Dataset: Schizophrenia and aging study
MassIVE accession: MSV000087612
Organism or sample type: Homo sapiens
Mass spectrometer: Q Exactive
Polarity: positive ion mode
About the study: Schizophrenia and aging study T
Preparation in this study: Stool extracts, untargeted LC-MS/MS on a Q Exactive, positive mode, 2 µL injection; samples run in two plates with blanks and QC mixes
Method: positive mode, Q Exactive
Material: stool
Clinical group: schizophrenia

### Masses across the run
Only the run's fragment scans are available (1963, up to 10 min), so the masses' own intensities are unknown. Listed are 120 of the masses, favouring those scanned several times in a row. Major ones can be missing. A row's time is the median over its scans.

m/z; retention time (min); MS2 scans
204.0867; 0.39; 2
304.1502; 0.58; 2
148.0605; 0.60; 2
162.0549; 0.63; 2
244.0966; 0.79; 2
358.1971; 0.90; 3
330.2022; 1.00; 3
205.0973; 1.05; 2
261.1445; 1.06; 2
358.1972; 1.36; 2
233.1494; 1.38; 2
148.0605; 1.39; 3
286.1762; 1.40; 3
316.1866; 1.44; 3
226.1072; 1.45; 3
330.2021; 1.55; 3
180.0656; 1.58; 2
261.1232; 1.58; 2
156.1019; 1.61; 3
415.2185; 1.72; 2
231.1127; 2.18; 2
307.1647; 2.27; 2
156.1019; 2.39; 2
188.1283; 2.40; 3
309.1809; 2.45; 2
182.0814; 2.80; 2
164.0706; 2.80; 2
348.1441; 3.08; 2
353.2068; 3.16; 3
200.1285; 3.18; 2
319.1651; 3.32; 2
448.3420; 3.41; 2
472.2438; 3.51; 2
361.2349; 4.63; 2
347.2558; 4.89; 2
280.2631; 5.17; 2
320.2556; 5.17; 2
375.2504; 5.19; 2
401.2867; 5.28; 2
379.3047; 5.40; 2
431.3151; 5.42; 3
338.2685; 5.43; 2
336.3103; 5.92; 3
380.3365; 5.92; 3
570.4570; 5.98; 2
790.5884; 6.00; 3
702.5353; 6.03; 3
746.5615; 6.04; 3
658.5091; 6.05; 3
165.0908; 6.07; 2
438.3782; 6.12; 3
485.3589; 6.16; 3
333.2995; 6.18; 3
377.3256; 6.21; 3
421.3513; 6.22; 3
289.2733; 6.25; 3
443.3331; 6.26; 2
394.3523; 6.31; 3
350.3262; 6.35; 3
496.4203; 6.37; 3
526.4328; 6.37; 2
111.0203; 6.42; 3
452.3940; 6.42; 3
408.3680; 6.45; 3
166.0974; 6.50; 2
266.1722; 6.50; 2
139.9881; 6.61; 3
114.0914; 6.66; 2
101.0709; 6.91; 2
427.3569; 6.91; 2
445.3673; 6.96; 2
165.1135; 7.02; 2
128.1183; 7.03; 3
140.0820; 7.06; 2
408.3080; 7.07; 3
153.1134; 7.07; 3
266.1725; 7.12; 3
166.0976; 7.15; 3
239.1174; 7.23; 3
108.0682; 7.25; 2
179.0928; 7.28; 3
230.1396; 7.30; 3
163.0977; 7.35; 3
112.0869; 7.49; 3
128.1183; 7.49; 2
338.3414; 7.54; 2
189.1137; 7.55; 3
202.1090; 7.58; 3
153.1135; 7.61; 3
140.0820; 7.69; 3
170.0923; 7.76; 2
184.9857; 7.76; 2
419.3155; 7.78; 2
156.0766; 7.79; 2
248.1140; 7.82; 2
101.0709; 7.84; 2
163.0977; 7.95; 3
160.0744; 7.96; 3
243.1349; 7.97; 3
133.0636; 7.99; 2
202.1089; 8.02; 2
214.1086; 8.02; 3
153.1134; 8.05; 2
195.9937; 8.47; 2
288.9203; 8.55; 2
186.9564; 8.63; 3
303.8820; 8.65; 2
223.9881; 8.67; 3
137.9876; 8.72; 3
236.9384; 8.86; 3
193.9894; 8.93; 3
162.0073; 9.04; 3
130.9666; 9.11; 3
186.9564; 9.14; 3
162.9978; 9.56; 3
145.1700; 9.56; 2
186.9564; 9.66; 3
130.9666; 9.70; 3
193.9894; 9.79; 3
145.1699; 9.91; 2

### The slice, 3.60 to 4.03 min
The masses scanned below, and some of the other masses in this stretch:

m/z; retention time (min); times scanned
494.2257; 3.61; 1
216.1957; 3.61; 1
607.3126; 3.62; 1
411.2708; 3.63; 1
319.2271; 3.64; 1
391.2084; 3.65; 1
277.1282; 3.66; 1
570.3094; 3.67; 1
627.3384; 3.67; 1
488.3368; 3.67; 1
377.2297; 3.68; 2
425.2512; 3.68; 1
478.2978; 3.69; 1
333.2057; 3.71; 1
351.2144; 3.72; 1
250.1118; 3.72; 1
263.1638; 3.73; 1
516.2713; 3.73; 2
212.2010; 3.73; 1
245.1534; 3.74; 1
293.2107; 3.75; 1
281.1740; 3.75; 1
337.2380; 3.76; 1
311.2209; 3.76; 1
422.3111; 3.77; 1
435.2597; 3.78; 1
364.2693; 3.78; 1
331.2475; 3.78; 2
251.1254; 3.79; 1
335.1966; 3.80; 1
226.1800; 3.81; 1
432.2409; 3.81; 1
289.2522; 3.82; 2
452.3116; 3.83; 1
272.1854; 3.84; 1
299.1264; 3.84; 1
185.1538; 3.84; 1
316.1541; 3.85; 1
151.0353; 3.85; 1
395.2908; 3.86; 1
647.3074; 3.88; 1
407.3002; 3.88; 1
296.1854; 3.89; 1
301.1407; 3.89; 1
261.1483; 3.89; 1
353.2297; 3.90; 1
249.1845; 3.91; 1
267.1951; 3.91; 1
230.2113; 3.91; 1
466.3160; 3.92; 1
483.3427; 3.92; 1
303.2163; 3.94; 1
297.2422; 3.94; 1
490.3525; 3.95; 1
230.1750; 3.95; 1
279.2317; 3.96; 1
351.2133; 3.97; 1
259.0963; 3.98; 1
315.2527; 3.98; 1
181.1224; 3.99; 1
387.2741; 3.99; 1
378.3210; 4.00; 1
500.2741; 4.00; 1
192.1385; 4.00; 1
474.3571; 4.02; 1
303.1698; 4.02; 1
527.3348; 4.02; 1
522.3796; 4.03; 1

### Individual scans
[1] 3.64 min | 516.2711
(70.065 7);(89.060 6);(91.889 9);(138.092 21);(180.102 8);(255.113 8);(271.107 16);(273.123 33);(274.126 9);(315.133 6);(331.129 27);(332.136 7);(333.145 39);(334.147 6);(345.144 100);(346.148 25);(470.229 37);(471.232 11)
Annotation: Neutral losses: C2H6O to 470.229. By mass alone: 138.092 C8H12NO+, 89.060 C4H9O2+, 70.065 C4H8N+.

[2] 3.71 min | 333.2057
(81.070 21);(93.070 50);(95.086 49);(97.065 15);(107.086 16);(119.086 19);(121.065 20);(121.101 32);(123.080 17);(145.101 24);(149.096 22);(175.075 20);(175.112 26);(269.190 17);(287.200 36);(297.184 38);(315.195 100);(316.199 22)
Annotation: Assigned product ions: 315.195 C20H27O3+, 93.070 C7H9+. C20H29O4+; most likely C20H28O4 as [M+H]+. No structure assigned. (p = 0.82)

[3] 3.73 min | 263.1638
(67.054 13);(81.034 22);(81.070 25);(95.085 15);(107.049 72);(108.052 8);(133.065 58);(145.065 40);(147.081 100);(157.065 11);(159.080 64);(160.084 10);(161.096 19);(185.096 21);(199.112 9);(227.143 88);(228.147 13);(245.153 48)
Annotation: Assigned product ions: 227.143 C16H19O+, 159.080 C11H11O+, 147.081 C10H11O+, 107.049 C7H7O+. The ion is C16H23O3+. (p = 1.00)

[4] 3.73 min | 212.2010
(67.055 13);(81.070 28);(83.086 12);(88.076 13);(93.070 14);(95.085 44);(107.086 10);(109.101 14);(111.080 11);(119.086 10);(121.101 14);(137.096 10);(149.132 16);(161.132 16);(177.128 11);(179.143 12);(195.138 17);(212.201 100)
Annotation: Assigned ions: 149.132 C11H17+, 95.085 C7H11+, 81.070 C6H9+. The ion is C13H26NO+. (p = 0.91)

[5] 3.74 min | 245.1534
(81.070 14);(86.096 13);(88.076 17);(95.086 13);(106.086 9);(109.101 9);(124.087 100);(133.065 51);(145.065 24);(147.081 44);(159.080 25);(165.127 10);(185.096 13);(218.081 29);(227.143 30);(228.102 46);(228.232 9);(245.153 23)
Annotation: Neutral losses: H2O to 227.143. By mass alone: 165.127 C11H17O+, 124.087 C6H10N3+, 95.086 C7H11+, 86.096 C5H12N+, 81.070 C6H9+.

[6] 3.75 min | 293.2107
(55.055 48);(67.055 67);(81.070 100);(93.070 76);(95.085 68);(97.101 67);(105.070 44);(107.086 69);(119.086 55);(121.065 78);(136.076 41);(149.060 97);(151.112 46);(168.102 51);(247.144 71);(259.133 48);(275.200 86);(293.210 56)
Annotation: Assigned product ions: 275.200 C18H27O2+, 149.060 C9H9O2+, 121.065 C8H9O+, 107.086 C8H11+, 93.070 C7H9+, 81.070 C6H9+. The ion is C18H29O3+. (p = 1.00)

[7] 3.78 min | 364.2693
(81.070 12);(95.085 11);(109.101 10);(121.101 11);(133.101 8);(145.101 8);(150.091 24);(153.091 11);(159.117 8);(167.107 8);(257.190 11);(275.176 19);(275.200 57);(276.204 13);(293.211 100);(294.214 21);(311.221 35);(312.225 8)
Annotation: Fragments: 293.211 C18H29O3+, 275.200 C18H27O2+. The ion is C18H38NO6+. (p = 1.00) Class: Fatty Acyls.

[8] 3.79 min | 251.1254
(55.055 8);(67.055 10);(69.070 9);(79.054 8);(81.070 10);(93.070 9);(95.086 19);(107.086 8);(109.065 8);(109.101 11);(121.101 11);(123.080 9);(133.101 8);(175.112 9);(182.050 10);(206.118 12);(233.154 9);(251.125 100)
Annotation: Ion formula probably C12H20NaO4+. This ion alone may not settle the call. (p = 0.63)

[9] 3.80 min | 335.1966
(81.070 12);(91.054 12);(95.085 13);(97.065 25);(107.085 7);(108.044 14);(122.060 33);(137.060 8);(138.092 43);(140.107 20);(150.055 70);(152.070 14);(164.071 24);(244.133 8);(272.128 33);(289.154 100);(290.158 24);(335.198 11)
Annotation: Fragments: 289.154 C16H21N2O3+, 150.055 C8H8NO2+, 138.092 C8H12NO+, 122.060 C7H8NO+. Level 4: C18H26N2O4 | [M+H]+.

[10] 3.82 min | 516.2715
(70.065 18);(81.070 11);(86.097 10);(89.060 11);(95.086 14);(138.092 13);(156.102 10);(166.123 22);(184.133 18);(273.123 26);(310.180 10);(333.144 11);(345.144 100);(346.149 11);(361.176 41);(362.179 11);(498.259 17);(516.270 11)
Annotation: Ranked ion formulas (unconfirmed): C27H38N3O7+, score 0.11. By mass alone: 166.123 C10H16NO+, 138.092 C8H12NO+, 95.086 C7H11+, 81.070 C6H9+, 70.065 C4H8N+. Often a marker: 70.065 (proline immonium); isomers are possible.

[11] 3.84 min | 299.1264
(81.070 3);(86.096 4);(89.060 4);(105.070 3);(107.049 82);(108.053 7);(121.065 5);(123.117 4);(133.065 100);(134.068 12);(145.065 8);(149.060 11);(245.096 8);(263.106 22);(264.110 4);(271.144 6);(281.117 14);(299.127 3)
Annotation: Neutral losses: H2O (water) to 281.117, H4O2 (two waters) to 263.106. Formula C18H18O4, ion [M+H]+. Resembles Enterolactone (O=C1OCC(Cc2cccc(O)c2)C1Cc1cccc(O)c1) but not peak for peak; possibly an isomer. Compound class: Lignans, neolignans and related compounds / Furanoid lignans.

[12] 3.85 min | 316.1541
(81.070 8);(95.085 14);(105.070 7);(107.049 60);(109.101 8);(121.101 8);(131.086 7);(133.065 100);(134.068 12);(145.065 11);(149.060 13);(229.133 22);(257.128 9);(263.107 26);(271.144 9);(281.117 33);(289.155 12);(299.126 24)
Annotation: Elutes with scan 11, and together they fit one molecule, C18H18O4, as [M+H]+ there and [M+NH4]+ here. So this ion is probably C18H22NO4+.

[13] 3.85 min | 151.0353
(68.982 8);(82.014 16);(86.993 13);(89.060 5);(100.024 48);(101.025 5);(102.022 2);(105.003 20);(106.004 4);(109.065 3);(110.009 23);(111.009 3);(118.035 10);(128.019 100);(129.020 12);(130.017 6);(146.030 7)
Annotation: Probably not a sample metabolite as such: magnesium adduct ion, MgC5H7N2O2+. (p = 0.79)

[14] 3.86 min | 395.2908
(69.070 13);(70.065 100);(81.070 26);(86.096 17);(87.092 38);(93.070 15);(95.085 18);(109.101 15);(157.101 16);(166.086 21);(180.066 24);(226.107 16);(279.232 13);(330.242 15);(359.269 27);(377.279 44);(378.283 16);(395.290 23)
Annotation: Assigned product ions: 377.279 C22H37N2O3+, 359.269 C22H35N2O2+, 87.092 C4H11N2+, 70.065 C4H8N+. Ion formula probably C22H39N2O4+. (p = 0.55)

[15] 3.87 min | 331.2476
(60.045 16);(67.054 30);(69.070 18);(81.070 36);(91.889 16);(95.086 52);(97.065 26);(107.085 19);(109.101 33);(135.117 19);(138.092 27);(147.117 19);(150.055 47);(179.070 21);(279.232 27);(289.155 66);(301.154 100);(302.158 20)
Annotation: By mass alone: 138.092 C8H12NO+, 109.101 C8H13+, 95.086 C7H11+, 81.070 C6H9+, 67.054 C5H7+.

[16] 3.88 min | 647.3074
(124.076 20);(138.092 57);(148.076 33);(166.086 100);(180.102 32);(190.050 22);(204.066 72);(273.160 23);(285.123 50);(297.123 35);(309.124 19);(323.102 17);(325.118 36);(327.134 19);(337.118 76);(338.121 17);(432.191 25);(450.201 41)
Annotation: Fragment formulas: 450.201 C25H28N3O5+, 337.118 C19H17N2O4+, 285.123 C16H17N2O3+, 204.066 C11H10NO3+, 166.086 C9H12NO2+, 138.092 C8H12NO+. C35H43N4O8+; most likely C35H42N4O8 as [M+H]+. No structure assigned. (p = 0.96). Class: Tetrapyrroles and derivatives.
Structure candidates for C35H42N4O8 [M+H]+, most likely first: CCC1=C(C)C(Cc2[nH]c(C3c4[nH]c(Cc5[nH]c(C=O)c(C)c5CCO)c(C)c4C(=O)C3C(=O)OC)c(CCC(=O)O)c2C)NC1=O (in silico) 0.13; C=CC1=C(C)C(Cc2[nH]c(C3c4[nH]c(CC5(CO)NC(=O)C(C)=C5CC)c(C)c4C(=O)C3C(=O)OC)c(CCC(=O)O)c2C)NC1=O 0.06; something else 0.81

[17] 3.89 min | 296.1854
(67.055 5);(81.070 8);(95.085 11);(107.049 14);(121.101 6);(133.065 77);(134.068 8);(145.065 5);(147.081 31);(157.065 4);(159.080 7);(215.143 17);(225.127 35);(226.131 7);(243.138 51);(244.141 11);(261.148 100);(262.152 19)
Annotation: C16H26NO4+; most likely C16H22O4 as [M+NH4]+. No structure assigned. (p = 0.96)

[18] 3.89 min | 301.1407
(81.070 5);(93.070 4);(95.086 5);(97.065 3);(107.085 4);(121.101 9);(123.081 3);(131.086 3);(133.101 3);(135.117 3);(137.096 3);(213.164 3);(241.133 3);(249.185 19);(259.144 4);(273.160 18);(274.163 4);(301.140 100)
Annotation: Comes out with scan 17, and the two masses fit one molecule, C16H22O4, as [M+NH4]+ there and [M+Na]+ here. That would make the ion C16H22NaO4+.

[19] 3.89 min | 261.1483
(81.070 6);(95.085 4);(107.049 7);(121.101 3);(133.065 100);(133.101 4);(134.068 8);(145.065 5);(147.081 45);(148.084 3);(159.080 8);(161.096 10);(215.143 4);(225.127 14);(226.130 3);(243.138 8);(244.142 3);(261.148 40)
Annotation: Elutes with scan 17, and the two masses fit one molecule, C16H22O4, as [M+NH4]+ there and [M+H-H2O]+ here. That would make the ion C16H21O3+.

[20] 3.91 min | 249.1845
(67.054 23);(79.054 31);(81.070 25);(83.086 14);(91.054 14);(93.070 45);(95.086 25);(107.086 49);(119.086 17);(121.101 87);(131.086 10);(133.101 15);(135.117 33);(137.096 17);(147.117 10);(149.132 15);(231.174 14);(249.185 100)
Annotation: Fragment formulas: 135.117 C10H15+, 121.101 C9H13+, 107.086 C8H11+, 93.070 C7H9+. The ion is C16H25O2+. (p = 1.00)

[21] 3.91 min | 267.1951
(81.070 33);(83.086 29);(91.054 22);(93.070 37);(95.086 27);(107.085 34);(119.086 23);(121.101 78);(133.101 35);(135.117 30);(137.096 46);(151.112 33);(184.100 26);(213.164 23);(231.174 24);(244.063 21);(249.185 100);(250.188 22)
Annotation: Assigned ions: 249.185 C16H25O2+, 137.096 C9H13O+, 133.101 C10H13+, 121.101 C9H13+, 107.085 C8H11+, 93.070 C7H9+. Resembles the [M+H-2H2O]+ spectrum of FA 18:2;O3 (m/z 293.2111); the precursor differs by -C2H2. Ion formula C16H27O3+. The formula is firmer than the structure.

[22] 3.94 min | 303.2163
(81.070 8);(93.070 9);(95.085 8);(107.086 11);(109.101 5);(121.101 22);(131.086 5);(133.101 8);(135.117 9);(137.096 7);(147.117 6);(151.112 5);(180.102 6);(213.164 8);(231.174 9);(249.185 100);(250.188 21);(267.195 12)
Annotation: Peaks explained: 267.195 C16H27O3+, 249.185 C16H25O2+, 121.101 C9H13+. Level 3: related to the [M+H]+ ion of 13,14-dihydro Prostaglandin F1-alpha, CCCCCC(O)CCC1C(O)CC(O)C1CCCCCCC(=O)O, with -C4H8 (-56.0626 Da). So [M+H]+ of C16H30O5. The formula is firmer than the structure.

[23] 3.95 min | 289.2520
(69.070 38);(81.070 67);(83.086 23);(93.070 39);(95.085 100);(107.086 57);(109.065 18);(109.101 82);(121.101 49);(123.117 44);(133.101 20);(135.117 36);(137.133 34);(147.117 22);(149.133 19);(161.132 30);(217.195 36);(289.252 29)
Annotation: Assigned product ions: 109.101 C8H13+, 107.086 C8H11+, 95.085 C7H11+, 81.070 C6H9+. The ion is C20H33O+. (p = 1.00)

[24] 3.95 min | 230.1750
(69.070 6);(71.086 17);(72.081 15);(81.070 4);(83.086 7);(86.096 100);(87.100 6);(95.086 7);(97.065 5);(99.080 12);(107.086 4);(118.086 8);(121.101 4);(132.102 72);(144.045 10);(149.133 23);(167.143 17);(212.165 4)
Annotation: Fragments: 132.102 C6H14NO2+, 118.086 C5H12NO2+, 99.080 C6H11O+, 86.096 C5H12N+. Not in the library, but it fragments like Leu-C9:0 (CCCCCCCCC(=O)NC(CC(C)C)C(=O)O) offset by -42.0470 = -C3H6. Formula C12H23NO3, [M+H]+. The link is tentative.

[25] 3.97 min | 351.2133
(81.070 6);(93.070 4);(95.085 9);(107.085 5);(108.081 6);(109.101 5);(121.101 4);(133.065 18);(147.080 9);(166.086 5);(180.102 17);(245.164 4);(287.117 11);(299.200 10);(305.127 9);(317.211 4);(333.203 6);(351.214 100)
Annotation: Ion formula probably C18H32NaO5+. This ion alone may not settle the call.

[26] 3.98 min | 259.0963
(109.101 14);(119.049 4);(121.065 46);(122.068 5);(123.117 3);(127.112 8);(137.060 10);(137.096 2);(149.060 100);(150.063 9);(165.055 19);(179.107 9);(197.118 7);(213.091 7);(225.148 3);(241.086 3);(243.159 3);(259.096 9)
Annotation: Peaks explained: 165.055 C9H9O3+, 149.060 C9H9O2+, 121.065 C8H9O+. C15H14O4, seen as [M+H]+; assigned to O-Desmethylangolensin, CC(C(=O)c1ccc(O)cc1O)c1ccc(O)cc1. (p = 0.94). Class: Stilbenes.
Structure candidates for C15H14O4 [M+H]+, most likely first: O-Desmethylangolensin, CC(C(=O)c1ccc(O)cc1O)c1ccc(O)cc1 0.94; something else 0.06

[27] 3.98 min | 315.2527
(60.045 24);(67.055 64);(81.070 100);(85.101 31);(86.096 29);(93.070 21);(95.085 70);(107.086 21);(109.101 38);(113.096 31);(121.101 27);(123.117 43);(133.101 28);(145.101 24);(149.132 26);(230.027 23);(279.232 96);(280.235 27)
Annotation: Neutral losses: 2 H2O to 279.232. By mass alone: 123.117 C9H15+, 109.101 C8H13+, 95.085 C7H11+, 81.070 C6H9+, 67.055 C5H7+.

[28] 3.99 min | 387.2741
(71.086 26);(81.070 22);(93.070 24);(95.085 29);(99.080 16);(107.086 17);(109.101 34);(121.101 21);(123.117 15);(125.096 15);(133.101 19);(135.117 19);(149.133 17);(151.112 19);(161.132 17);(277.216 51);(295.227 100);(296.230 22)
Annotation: Fragments: 295.227 C18H31O3+, 277.216 C18H29O2+, 109.101 C8H13+. C21H39O6+; most likely C21H38O6 as [M+H]+. No structure assigned. (p = 0.92)

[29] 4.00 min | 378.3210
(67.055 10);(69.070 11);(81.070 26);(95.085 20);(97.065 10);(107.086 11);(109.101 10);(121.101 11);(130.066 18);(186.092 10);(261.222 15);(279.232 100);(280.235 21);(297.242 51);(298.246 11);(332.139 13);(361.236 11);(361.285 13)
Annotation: C20H44NO5+; most likely C20H40O5 as [M+NH4]+. No structure assigned. (p = 0.74)

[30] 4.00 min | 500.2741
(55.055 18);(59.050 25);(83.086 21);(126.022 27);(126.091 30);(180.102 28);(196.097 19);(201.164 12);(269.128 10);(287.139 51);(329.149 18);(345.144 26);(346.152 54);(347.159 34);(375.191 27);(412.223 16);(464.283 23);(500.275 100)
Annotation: Assigned product ions: 287.139 C16H19N2O3+, 126.091 C7H12NO+. Ion formula probably C27H38N3O6+. (p = 0.53)

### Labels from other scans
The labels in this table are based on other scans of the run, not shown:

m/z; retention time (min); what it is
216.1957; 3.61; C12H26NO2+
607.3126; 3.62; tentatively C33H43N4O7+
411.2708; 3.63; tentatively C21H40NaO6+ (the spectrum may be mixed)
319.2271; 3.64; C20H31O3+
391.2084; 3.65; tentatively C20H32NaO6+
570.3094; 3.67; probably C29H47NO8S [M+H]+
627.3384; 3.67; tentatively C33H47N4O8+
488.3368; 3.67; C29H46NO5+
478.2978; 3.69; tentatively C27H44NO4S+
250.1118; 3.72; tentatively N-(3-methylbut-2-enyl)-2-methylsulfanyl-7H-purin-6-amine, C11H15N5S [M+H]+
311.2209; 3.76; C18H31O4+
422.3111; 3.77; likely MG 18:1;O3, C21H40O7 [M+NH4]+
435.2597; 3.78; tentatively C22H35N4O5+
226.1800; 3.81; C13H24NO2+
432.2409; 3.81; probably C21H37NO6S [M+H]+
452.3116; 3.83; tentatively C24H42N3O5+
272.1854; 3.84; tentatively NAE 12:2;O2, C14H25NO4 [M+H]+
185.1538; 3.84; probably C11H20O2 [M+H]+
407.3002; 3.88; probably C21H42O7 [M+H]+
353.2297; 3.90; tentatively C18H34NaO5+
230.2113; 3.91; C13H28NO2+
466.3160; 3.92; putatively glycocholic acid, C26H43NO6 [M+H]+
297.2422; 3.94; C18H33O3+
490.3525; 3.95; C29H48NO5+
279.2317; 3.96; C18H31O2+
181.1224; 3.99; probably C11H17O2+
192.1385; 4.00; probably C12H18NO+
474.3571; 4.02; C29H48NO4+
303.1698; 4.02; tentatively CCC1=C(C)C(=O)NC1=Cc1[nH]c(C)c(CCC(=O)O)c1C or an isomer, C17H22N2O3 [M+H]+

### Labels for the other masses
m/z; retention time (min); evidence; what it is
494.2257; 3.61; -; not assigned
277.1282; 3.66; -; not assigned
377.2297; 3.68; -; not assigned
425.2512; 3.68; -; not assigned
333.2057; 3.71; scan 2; probably C20H28O4 [M+H]+
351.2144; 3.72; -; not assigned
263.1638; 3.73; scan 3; C16H23O3+
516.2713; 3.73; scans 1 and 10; not assigned
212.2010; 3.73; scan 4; C13H26NO+
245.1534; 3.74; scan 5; not assigned
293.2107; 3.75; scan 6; C18H29O3+
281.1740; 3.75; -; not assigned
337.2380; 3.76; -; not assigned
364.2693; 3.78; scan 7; C18H38NO6+
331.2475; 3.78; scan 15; not assigned
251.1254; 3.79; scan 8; tentatively C12H20NaO4+
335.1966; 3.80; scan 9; probably C18H26N2O4 [M+H]+
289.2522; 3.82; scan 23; C20H33O+
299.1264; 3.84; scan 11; tentatively Enterolactone or an isomer, C18H18O4 [M+H]+
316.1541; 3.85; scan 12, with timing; probably [M+NH4]+ of the molecule that gives 299.1264 (tentatively Enterolactone or an isomer)
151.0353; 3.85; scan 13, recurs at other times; probably a magnesium adduct ion (perhaps background, or a peak's tail)
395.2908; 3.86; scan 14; tentatively C22H39N2O4+
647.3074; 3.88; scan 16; probably C35H42N4O8 [M+H]+
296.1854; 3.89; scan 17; probably C16H22O4 [M+NH4]+
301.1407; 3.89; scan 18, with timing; probably [M+Na]+ of the molecule that gives 296.1854 (C16H22O4)
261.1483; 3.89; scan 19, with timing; probably [M+H-H2O]+ of the molecule that gives 296.1854 (C16H22O4)
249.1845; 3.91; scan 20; C16H25O2+
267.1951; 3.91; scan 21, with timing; probably [M+H-2H2O]+ of the molecule that gives 303.2163 (C16H30O5)
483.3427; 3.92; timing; probably [M+NH4]+ of the molecule that gives 466.3160 (putatively glycocholic acid)
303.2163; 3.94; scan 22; probably C16H30O5 [M+H]+
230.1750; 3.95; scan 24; probably C12H23NO3 [M+H]+
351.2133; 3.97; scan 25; tentatively C18H32NaO5+
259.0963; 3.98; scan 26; O-Desmethylangolensin, C15H14O4 [M+H]+
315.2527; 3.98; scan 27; not assigned
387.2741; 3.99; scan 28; probably C21H38O6 [M+H]+
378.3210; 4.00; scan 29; probably C20H40O5 [M+NH4]+
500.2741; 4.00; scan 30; tentatively C27H38N3O6+
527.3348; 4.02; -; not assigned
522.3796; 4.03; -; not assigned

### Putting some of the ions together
- At 3.84 min, 2 masses probably come from one molecule, tentatively Enterolactone or an isomer (C18H18O4): 299.1264 [M+H]+ and 316.1541 [M+NH4]+.
- At 3.89 min, 3 masses probably come from one molecule, C16H22O4: 296.1854 [M+NH4]+, 301.1407 [M+Na]+ and 261.1483 [M+H-H2O]+.
- At 3.92 min, 2 masses probably come from one molecule, putatively glycocholic acid (C26H43NO6): 466.3160 [M+H]+ and 483.3427 [M+NH4]+.
- At 3.94 min, 2 masses probably come from one molecule, C16H30O5: 303.2163 [M+H]+ and 267.1951 [M+H-2H2O]+.